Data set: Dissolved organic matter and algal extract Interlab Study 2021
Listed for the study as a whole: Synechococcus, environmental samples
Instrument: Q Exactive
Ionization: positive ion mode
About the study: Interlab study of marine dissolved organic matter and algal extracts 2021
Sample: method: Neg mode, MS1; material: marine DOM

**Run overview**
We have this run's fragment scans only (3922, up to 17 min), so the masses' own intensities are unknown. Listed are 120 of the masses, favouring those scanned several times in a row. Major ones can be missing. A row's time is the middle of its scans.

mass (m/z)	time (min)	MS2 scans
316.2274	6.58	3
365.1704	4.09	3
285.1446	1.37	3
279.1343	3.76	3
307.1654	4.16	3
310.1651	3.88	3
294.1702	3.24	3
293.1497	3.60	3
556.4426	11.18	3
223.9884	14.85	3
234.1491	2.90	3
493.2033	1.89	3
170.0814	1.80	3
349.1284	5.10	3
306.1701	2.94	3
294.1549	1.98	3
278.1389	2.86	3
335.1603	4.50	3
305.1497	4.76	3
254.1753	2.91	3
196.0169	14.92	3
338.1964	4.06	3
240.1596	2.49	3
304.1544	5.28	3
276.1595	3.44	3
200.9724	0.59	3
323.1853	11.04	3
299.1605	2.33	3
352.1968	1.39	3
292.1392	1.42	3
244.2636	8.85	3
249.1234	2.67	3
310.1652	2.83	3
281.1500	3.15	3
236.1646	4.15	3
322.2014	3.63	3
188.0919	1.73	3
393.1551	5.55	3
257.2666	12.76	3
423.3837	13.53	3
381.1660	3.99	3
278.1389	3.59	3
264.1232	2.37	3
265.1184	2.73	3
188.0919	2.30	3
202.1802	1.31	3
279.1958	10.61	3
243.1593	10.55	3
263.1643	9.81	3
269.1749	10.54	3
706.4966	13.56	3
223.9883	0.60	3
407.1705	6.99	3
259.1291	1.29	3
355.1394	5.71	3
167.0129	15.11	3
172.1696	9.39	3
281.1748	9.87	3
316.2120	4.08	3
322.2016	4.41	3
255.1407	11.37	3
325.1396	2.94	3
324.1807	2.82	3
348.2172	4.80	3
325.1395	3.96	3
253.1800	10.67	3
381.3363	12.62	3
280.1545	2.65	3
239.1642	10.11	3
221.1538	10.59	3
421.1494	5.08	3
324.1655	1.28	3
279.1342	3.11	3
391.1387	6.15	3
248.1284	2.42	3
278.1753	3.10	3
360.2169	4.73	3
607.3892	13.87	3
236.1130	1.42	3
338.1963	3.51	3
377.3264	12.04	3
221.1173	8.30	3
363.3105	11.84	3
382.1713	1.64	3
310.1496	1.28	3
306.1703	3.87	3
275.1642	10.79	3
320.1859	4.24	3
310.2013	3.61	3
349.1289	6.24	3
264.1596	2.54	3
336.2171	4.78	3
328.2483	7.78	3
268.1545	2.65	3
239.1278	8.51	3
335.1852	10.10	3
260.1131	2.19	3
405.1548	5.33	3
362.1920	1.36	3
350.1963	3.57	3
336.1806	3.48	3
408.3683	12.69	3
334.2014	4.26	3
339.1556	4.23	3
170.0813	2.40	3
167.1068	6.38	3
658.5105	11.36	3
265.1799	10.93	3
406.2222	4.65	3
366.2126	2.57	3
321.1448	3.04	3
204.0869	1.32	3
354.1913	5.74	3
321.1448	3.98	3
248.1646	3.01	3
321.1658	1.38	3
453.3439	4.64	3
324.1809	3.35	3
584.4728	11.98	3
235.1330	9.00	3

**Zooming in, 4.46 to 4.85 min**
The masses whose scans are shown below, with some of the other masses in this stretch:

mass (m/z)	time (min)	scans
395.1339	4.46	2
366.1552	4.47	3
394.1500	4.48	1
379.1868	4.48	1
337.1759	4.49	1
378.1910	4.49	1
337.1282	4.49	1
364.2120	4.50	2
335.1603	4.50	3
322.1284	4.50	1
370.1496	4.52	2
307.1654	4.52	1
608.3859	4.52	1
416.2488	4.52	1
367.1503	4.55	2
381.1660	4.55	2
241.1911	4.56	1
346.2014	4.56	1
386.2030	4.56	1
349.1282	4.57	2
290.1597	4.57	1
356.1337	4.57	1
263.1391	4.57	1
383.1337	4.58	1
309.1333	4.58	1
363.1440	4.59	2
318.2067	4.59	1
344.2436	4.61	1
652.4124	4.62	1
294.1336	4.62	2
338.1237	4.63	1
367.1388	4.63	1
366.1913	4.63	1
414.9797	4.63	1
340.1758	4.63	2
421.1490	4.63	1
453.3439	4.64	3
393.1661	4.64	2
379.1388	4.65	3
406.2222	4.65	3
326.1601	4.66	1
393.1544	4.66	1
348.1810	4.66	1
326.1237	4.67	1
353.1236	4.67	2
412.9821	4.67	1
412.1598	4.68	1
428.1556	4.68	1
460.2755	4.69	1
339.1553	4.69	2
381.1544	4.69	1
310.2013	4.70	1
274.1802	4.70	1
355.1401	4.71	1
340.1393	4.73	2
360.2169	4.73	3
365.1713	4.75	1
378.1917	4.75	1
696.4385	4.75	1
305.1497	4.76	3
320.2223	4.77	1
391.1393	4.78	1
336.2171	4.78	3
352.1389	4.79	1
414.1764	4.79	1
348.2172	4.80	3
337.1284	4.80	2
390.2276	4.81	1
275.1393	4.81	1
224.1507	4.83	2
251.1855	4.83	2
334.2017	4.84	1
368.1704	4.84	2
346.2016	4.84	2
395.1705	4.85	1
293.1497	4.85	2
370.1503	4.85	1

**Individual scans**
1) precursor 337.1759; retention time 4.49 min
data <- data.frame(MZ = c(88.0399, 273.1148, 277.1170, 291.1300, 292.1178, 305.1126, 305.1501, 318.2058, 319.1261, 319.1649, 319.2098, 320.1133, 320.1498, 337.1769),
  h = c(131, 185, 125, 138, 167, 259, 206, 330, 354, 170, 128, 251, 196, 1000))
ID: Best ion formula, uncertain: C17H25N2O5+. This scan alone may not settle the call.
Peaks:
  88.0399 C3H6NO2+
  292.1178 C15H18NO5+ (loss of C2H7N)
  305.1501 C16H21N2O4+ (loss of CH4O)
  320.1498 C17H22NO5+ (loss of NH3)
  337.1769 C17H25N2O5+ precursor

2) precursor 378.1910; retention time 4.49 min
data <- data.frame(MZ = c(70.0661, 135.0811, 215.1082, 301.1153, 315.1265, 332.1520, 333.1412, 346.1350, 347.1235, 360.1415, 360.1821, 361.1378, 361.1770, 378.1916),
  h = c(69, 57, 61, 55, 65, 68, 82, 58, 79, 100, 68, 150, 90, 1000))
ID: Best ion formula, uncertain: C20H28NO6+.
Chance of each structure for C20H24O6 [M+NH4]+:
  Multigilin, C=C1C(=O)OC2C(O)C(C)C3C=CC(=O)C3(C)C(OC(=O)C(C)=CC)C12, p=0.10
  something else, p=0.90
Peaks:
  70.0661 C4H8N+
  135.0811 C9H11O+
  215.1082 C14H15O2+
  360.1821 C20H26NO5+ (loss of H2O)
  378.1916 C20H28NO6+ precursor

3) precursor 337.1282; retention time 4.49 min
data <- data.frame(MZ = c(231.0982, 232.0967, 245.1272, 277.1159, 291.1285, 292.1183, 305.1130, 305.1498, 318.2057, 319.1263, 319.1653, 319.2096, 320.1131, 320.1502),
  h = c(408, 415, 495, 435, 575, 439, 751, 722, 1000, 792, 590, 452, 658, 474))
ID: Best ion formula, uncertain: C17H21O7+.

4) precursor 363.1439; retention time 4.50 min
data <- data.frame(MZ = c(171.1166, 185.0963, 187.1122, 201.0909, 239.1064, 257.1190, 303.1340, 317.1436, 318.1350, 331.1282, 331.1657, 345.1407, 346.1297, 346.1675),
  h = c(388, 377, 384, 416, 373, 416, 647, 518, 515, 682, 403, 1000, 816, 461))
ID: Ion C19H23O7+, likely [M+H]+ of C19H22O7; structure open.
Peaks:
  171.1166 C13H15+
  185.0963 C13H13O+
  187.1122 C13H15O+
  201.0909 C13H13O2+
  257.1190 C16H17O3+

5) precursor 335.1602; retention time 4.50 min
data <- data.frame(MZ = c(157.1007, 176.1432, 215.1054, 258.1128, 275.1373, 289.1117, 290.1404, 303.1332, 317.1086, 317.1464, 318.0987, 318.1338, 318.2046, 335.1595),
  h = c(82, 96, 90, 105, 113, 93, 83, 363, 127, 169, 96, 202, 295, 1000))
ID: Best ion formula, uncertain: C17H23N2O5+. This scan alone may not settle the call.

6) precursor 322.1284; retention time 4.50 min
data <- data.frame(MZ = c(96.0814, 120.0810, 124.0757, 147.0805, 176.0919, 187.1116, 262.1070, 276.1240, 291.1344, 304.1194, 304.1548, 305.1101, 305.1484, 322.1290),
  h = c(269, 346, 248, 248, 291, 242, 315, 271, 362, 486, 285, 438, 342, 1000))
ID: Best ion formula, uncertain: C16H20NO6+.
Peaks:
  96.0814 C6H10N+
  120.0810 C8H10N+
  124.0757 C7H10NO+
  147.0805 C10H11O+
  176.0919 C7H14NO4+
  187.1116 C13H15O+
  276.1240 C15H18NO4+ (loss of CH2O2)
  304.1194 C16H18NO5+ (loss of H2O)
  322.1290 C16H20NO6+ precursor

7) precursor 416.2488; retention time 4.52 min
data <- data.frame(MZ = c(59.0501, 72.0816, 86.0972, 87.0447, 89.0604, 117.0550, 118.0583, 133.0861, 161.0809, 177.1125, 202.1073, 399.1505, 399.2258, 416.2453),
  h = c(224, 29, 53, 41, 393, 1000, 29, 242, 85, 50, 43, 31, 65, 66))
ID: Tentatively COC(=O)COCCOCCOCCOCCOCCOCCOCCO (C17H34O10, [M+NH4]+).
Chance of each structure for C17H34O10 [M+NH4]+:
  COC(=O)COCCOCCOCCOCCOCCOCCOCCO, p=0.68
  O=C(O)CCOCCOCCOCCOCCOCCOCCOCCO, p=0.04
  something else, p=0.28
Peaks:
  59.0501 C3H7O+
  87.0447 C4H7O2+
  89.0604 C4H9O2+
  117.0550 C5H9O3+
  161.0809 C7H13O4+
  177.1125 C8H17O4+
  202.1073 C9H16NO4+

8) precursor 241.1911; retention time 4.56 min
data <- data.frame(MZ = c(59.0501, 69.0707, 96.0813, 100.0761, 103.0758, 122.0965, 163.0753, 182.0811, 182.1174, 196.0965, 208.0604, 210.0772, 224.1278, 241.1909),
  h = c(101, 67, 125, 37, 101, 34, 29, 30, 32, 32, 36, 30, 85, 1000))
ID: Mass differences fit C3H9N to 182.1174. By mass alone: 122.0965 C8H12N+, 103.0758 C5H11O2+, 100.0761 C5H10NO+, 96.0813 C6H10N+, 69.0707 C5H9+.

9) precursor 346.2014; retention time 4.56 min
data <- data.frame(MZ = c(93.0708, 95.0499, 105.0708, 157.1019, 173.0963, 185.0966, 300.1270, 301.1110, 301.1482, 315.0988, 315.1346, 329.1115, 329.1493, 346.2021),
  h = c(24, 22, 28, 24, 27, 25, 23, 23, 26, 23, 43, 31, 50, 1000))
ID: The ion is C20H28NO4+.
Peaks:
  93.0708 C7H9+
  95.0499 C6H7O+
  105.0708 C8H9+
  157.1019 C12H13+
  173.0963 C12H13O+
  185.0966 C13H13O+
  346.2021 C20H28NO4+ precursor

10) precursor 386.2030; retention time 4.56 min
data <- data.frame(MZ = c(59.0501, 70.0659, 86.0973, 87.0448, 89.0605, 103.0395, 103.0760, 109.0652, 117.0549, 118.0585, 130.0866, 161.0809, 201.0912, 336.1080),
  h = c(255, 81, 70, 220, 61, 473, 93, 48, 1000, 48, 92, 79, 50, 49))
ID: Ion C15H32NO10+, likely [M+NH4]+ of C15H28O10; structure open.
Chance of each structure for C15H28O10 [M+NH4]+:
  COC(=O)COCCOCCOCCOCCOCCOCC(=O)O, p=0.20
  something else, p=0.80
Peaks:
  59.0501 C3H7O+
  87.0448 C4H7O2+
  89.0605 C4H9O2+
  103.0395 C4H7O3+
  103.0760 C5H11O2+
  109.0652 C7H9O+
  117.0549 C5H9O3+
  161.0809 C7H13O4+
  201.0912 C13H13O2+

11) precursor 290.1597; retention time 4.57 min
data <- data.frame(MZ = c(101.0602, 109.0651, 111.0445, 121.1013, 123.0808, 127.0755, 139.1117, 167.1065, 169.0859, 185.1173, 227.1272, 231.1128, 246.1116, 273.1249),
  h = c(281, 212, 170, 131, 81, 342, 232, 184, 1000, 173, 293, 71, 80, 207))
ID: Ion C13H24NO6+, likely [M+NH4]+ of C13H20O6; structure open.
Chance of each structure for C13H20O6 [M+NH4]+:
  6,8-dioxotridecanedioic acid, O=C(O)CCCCC(=O)CC(=O)CCCCC(=O)O, p=0.05
  CCC1CC(=O)OC(C)CC(=O)OC(C)CC(=O)O1, p=0.03
  CC(C)(CC(=O)CC(=O)CC(C)(C)C(=O)O)C(=O)O (in silico), p=0.03
  something else, p=0.89
Peaks:
  101.0602 C5H9O2+
  109.0651 C7H9O+
  111.0445 C6H7O2+
  127.0755 C7H11O2+
  139.1117 C9H15O+
  167.1065 C10H15O2+
  169.0859 C9H13O3+
  185.1173 C10H17O3+

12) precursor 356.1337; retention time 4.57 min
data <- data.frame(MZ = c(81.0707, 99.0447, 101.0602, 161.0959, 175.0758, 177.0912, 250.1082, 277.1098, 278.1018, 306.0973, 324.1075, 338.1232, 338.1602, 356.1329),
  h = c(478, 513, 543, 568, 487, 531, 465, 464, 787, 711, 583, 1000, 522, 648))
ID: Best ion formula, uncertain: C16H22NO8+. Another ion of the same compound would help confirm this.
Peaks:
  81.0707 C6H9+
  99.0447 C5H7O2+
  101.0602 C5H9O2+
  161.0959 C11H13O+
  175.0758 C11H11O2+
  177.0912 C11H13O2+
  250.1082 C13H16NO4+
  306.0973 C15H16NO6+
  356.1329 C16H22NO8+ precursor

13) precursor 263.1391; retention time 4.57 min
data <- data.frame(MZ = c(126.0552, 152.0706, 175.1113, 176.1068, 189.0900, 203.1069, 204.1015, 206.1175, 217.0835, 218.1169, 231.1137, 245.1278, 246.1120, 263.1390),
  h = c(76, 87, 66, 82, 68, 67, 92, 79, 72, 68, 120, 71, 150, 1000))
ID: Ion C14H19N2O3+, likely [M+H]+ of C14H18N2O3; structure open.
Peaks:
  126.0552 C6H8NO2+
  152.0706 C8H10NO2+
  176.1068 C11H14NO+ (loss of C3H5NO2)
  203.1069 C13H15O2+ (loss of CH4N2O)
  206.1175 C12H16NO2+ (loss of C2H3NO)
  231.1137 C13H15N2O2+ (loss of CH4O)
  263.1390 C14H19N2O3+ precursor

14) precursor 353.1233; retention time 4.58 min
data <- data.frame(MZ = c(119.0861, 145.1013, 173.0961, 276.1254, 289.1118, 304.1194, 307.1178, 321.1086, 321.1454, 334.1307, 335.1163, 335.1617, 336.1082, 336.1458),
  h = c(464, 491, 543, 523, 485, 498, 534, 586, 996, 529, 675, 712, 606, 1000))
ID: Ion C17H21O8+, likely [M+H]+ of C17H20O8; structure open.

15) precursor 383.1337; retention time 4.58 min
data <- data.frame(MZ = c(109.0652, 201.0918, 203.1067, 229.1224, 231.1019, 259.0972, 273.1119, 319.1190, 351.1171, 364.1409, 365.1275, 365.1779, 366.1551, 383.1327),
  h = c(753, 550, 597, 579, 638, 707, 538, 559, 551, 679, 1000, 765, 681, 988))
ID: Ion C18H23O9+, likely [M+H]+ of C18H22O9; structure open.
Peaks:
  109.0652 C7H9O+
  201.0918 C13H13O2+
  203.1067 C13H15O2+
  229.1224 C15H17O2+
  231.1019 C14H15O3+
  259.0972 C15H15O4+
  319.1190 C17H19O6+ (loss of CH2O2 + H2O)
  383.1327 C18H23O9+ precursor

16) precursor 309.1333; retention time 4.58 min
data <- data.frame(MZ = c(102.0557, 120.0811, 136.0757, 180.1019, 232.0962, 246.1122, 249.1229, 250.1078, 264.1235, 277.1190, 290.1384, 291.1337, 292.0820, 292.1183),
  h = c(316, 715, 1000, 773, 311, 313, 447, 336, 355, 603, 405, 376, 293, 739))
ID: By mass alone: 120.0811 C8H10N+, 102.0557 C4H8NO2+.

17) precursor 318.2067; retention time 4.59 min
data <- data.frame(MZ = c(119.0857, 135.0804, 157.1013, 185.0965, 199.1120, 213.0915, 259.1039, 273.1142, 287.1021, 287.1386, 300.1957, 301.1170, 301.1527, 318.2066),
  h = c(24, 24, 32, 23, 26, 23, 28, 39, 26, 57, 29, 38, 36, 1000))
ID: Best ion formula, uncertain: C19H28NO3+.
Peaks:
  119.0857 C9H11+
  135.0804 C9H11O+
  157.1013 C12H13+
  185.0965 C13H13O+
  199.1120 C14H15O+
  300.1957 C19H26NO2+ (loss of H2O)
  318.2066 C19H28NO3+ precursor

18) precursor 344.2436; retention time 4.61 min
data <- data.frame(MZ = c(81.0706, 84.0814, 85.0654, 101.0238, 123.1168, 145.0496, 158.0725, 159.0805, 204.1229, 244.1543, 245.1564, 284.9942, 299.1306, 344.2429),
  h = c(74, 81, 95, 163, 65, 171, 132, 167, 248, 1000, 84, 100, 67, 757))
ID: Best ion formula, uncertain: C18H34NO5+.
Peaks:
  81.0706 C6H9+
  84.0814 C5H10N+
  85.0654 C5H9O+
  101.0238 C4H5O3+
  123.1168 C9H15+
  145.0496 C6H9O4+
  158.0725 C11H10O+•
  159.0805 C11H11O+
  204.1229 C9H18NO4+
  244.1543 C12H22NO4+
  344.2429 C18H34NO5+ precursor

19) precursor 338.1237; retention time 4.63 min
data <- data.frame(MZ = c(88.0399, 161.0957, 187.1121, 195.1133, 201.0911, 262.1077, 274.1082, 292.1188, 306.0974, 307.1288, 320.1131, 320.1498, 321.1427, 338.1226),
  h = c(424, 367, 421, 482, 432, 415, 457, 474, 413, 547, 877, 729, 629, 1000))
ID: Best ion formula, uncertain: C16H20NO7+.
Peaks:
  88.0399 C3H6NO2+
  161.0957 C11H13O+
  187.1121 C13H15O+
  201.0911 C13H13O2+
  262.1077 C14H16NO4+ (loss of C2H4O3)
  274.1082 C15H16NO4+ (loss of CH2O2 + H2O)
  292.1188 C15H18NO5+ (loss of CH2O2)
  306.0974 C15H16NO6+ (loss of CH4O)
  320.1131 C16H18NO6+ (loss of H2O)
  338.1226 C16H20NO7+ precursor

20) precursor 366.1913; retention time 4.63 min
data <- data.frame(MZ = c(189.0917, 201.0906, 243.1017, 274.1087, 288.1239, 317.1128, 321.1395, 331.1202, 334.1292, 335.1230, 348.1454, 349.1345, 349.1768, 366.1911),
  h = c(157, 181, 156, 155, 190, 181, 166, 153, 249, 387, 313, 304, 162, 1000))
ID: The ion is C19H28NO6+.

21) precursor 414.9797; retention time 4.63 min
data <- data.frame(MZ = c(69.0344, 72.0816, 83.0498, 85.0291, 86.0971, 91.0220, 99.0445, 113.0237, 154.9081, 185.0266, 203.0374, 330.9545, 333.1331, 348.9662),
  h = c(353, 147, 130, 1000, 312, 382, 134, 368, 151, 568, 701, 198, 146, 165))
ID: By mass alone: 113.0237 C5H5O3+, 99.0445 C5H7O2+, 86.0971 C5H12N+, 85.0291 C4H5O2+, 83.0498 C5H7O+, 72.0816 C4H10N+.

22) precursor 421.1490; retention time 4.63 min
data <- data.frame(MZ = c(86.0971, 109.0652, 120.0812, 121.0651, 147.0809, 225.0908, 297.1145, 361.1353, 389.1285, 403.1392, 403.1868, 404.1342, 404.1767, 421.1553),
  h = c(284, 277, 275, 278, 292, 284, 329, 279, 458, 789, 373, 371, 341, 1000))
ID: Mass differences fit H2O to 403.1392. By mass alone: 121.0651 C8H9O+, 120.0812 C8H10N+, 109.0652 C7H9O+, 86.0971 C5H12N+.

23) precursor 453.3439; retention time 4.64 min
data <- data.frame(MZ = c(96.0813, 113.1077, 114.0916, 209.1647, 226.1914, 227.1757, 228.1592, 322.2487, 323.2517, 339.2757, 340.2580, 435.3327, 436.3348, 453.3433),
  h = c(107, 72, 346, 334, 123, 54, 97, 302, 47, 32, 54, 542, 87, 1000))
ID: The ion is C24H45N4O4+. Likely class: Lactams.
Peaks:
  96.0813 C6H10N+
  113.1077 C6H13N2+
  114.0916 C6H12NO+
  209.1647 C12H21N2O+
  226.1914 C12H24N3O+
  227.1757 C12H23N2O2+
  339.2757 C18H35N4O2+
  453.3433 C24H45N4O4+ precursor

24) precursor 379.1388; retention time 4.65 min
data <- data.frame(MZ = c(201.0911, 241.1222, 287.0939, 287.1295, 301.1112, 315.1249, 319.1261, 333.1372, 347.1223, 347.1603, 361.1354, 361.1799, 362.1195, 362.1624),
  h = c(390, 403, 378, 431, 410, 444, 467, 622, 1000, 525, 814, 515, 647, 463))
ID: Unknown.

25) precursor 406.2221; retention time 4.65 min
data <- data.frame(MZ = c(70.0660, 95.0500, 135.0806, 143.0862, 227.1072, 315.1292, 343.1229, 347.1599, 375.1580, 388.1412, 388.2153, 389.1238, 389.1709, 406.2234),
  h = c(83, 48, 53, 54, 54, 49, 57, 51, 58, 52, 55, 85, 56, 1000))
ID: The ion is C22H32NO6+. This scan alone may not settle the call.
Peaks:
  95.0500 C6H7O+
  135.0806 C9H11O+
  143.0862 C11H11+
  227.1072 C15H15O2+
  406.2234 C22H32NO6+ precursor

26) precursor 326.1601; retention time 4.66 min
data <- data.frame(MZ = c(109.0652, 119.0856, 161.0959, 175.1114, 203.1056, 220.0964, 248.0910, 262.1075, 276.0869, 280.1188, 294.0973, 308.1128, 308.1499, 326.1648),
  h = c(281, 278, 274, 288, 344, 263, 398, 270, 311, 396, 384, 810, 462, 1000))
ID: Mass differences fit H2O to 308.1499, C2H6O to 280.1188. By mass alone: 119.0856 C9H11+, 109.0652 C7H9O+.

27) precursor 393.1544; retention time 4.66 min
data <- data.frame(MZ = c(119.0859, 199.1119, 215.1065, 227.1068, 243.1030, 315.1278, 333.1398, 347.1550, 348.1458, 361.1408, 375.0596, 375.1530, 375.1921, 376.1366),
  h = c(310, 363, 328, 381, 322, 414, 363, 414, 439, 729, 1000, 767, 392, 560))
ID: By mass alone: 119.0859 C9H11+.

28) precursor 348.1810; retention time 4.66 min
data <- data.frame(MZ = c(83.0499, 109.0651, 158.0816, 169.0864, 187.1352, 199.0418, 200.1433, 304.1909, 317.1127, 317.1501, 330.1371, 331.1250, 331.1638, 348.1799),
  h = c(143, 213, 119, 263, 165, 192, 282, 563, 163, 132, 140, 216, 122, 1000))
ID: Best ion formula, uncertain: C19H26NO5+.
Peaks:
  83.0499 C5H7O+
  109.0651 C7H9O+
  158.0816 C7H12NO3+
  169.0864 C9H13O3+
  187.1352 C13H17N+•
  200.1433 C14H18N+
  304.1909 C18H26NO3+ (loss of CO2)
  348.1799 C19H26NO5+ precursor

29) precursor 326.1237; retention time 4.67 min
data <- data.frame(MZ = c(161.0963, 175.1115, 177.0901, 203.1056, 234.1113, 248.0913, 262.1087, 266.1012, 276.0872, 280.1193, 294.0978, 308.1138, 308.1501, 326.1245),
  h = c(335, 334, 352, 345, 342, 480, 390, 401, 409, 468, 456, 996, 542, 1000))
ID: Ion C15H20NO7+, likely [M+H]+ of C15H19NO7; structure open.
Peaks:
  161.0963 C11H13O+
  175.1115 C12H15O+
  262.1087 C14H16NO4+ (loss of CH2O2 + H2O)
  276.0872 C14H14NO5+
  280.1193 C14H18NO5+ (loss of CH2O2)
  294.0978 C14H16NO6+ (loss of CH4O)
  308.1138 C15H18NO6+ (loss of H2O)
  326.1245 C15H20NO7+ precursor

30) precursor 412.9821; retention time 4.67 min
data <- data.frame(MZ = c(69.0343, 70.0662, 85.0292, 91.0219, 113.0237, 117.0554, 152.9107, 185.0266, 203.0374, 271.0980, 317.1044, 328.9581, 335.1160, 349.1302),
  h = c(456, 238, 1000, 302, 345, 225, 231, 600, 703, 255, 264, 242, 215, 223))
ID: By mass alone: 117.0554 C5H9O3+, 113.0237 C5H5O3+, 85.0292 C4H5O2+, 69.0343 C4H5O+.

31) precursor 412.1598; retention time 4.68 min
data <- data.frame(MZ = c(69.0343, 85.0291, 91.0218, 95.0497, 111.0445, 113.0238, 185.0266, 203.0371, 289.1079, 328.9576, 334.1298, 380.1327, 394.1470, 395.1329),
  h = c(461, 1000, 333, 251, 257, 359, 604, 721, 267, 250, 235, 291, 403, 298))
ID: Best ion formula, uncertain: C19H26NO9+.
Peaks:
  69.0343 C4H5O+
  85.0291 C4H5O2+
  95.0497 C6H7O+
  111.0445 C6H7O2+
  113.0238 C5H5O3+
  289.1079 C16H17O5+
  334.1298 C17H20NO6+ (loss of C2H6O3)

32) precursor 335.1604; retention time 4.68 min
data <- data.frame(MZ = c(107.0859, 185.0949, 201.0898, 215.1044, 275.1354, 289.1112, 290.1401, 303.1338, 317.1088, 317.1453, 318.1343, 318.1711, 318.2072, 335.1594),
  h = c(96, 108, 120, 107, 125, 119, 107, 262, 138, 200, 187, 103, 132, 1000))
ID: Best ion formula, uncertain: C17H23N2O5+.
Peaks:
  107.0859 C8H11+
  290.1401 C16H20NO4+ (loss of CH3NO)
  303.1338 C16H19N2O4+ (loss of CH4O)
  318.1343 C17H20NO5+ (loss of NH3)
  335.1594 C17H23N2O5+ precursor

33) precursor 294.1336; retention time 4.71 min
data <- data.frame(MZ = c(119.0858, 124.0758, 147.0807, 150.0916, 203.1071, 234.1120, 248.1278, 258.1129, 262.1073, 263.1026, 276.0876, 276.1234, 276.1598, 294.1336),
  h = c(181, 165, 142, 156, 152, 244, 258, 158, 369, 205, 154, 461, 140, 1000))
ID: Ion C15H20NO5+, likely [M+H]+ of C15H19NO5; structure open.
Peaks:
  119.0858 C9H11+
  124.0758 C7H10NO+
  147.0807 C10H11O+
  150.0916 C9H12NO+
  203.1071 C13H15O2+ (loss of C2H5NO3)
  258.1129 C15H16NO3+ (loss of 2 H2O)
  262.1073 C14H16NO4+ (loss of CH4O)
  276.1234 C15H18NO4+ (loss of H2O)
  294.1336 C15H20NO5+ precursor

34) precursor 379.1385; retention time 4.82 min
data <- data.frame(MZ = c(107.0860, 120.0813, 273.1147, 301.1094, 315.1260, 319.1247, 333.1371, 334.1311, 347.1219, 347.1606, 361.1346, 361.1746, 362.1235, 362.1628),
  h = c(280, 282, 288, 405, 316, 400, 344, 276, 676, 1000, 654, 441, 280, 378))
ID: By mass alone: 120.0813 C8H10N+, 107.0860 C8H11+.

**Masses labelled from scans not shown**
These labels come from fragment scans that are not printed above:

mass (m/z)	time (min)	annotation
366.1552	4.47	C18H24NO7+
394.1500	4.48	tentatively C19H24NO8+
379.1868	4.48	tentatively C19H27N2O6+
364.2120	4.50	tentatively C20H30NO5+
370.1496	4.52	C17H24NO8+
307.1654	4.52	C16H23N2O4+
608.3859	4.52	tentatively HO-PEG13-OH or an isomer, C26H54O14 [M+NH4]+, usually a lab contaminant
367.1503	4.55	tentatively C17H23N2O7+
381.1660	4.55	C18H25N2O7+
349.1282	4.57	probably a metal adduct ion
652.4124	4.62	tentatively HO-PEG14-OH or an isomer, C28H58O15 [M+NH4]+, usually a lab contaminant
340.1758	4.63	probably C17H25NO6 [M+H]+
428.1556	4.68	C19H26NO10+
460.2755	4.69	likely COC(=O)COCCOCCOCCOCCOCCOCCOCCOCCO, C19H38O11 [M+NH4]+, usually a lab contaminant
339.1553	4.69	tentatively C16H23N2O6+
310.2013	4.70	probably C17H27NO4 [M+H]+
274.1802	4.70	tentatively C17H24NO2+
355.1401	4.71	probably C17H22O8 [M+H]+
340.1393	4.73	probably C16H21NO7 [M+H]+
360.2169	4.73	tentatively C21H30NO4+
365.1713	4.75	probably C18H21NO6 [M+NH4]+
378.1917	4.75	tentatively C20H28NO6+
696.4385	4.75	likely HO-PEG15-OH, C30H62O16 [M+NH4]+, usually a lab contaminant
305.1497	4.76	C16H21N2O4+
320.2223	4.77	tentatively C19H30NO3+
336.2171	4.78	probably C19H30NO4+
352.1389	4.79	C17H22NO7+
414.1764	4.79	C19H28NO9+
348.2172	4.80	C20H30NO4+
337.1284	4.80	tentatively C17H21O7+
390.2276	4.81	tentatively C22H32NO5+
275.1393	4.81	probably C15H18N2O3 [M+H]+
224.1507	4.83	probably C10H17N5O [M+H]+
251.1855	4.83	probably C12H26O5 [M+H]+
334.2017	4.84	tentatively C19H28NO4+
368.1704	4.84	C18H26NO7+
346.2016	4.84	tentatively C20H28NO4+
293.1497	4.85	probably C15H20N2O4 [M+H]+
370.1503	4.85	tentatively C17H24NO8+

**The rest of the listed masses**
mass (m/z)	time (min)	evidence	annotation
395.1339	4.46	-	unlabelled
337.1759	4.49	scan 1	tentatively C17H25N2O5+
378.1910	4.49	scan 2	tentatively C20H28NO6+
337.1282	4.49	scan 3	tentatively C17H21O7+
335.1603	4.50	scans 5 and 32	tentatively C17H23N2O5+
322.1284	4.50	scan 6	tentatively C16H20NO6+
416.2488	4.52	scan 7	tentatively COC(=O)COCCOCCOCCOCCOCCOCCOCCO, C17H34O10 [M+NH4]+, usually a lab contaminant
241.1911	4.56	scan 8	unlabelled
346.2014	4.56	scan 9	C20H28NO4+
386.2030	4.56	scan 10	probably C15H28O10 [M+NH4]+
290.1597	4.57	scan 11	probably C13H20O6 [M+NH4]+
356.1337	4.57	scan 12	tentatively C16H22NO8+
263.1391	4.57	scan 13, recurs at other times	probably C14H18N2O3 [M+H]+ (perhaps background, or a peak's tail)
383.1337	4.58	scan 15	probably C18H22O9 [M+H]+
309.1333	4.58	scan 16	unlabelled
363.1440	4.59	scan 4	probably C19H22O7 [M+H]+
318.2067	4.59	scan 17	tentatively C19H28NO3+
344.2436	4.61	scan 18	tentatively C18H34NO5+
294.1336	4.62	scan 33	probably C15H19NO5 [M+H]+
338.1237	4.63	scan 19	tentatively C16H20NO7+
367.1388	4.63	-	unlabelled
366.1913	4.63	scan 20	probably C19H28NO6+
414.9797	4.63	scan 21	unlabelled
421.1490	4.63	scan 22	unlabelled
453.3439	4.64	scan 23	C24H45N4O4+
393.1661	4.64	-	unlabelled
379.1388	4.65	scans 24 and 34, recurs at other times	unlabelled (perhaps background, or a peak's tail)
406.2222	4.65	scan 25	probably C22H32NO6+
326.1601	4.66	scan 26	unlabelled
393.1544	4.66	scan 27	unlabelled
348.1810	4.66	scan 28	tentatively C19H26NO5+
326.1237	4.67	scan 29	probably C15H19NO7 [M+H]+
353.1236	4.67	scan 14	probably C17H20O8 [M+H]+
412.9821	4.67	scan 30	unlabelled
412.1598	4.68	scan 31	tentatively C19H26NO9+
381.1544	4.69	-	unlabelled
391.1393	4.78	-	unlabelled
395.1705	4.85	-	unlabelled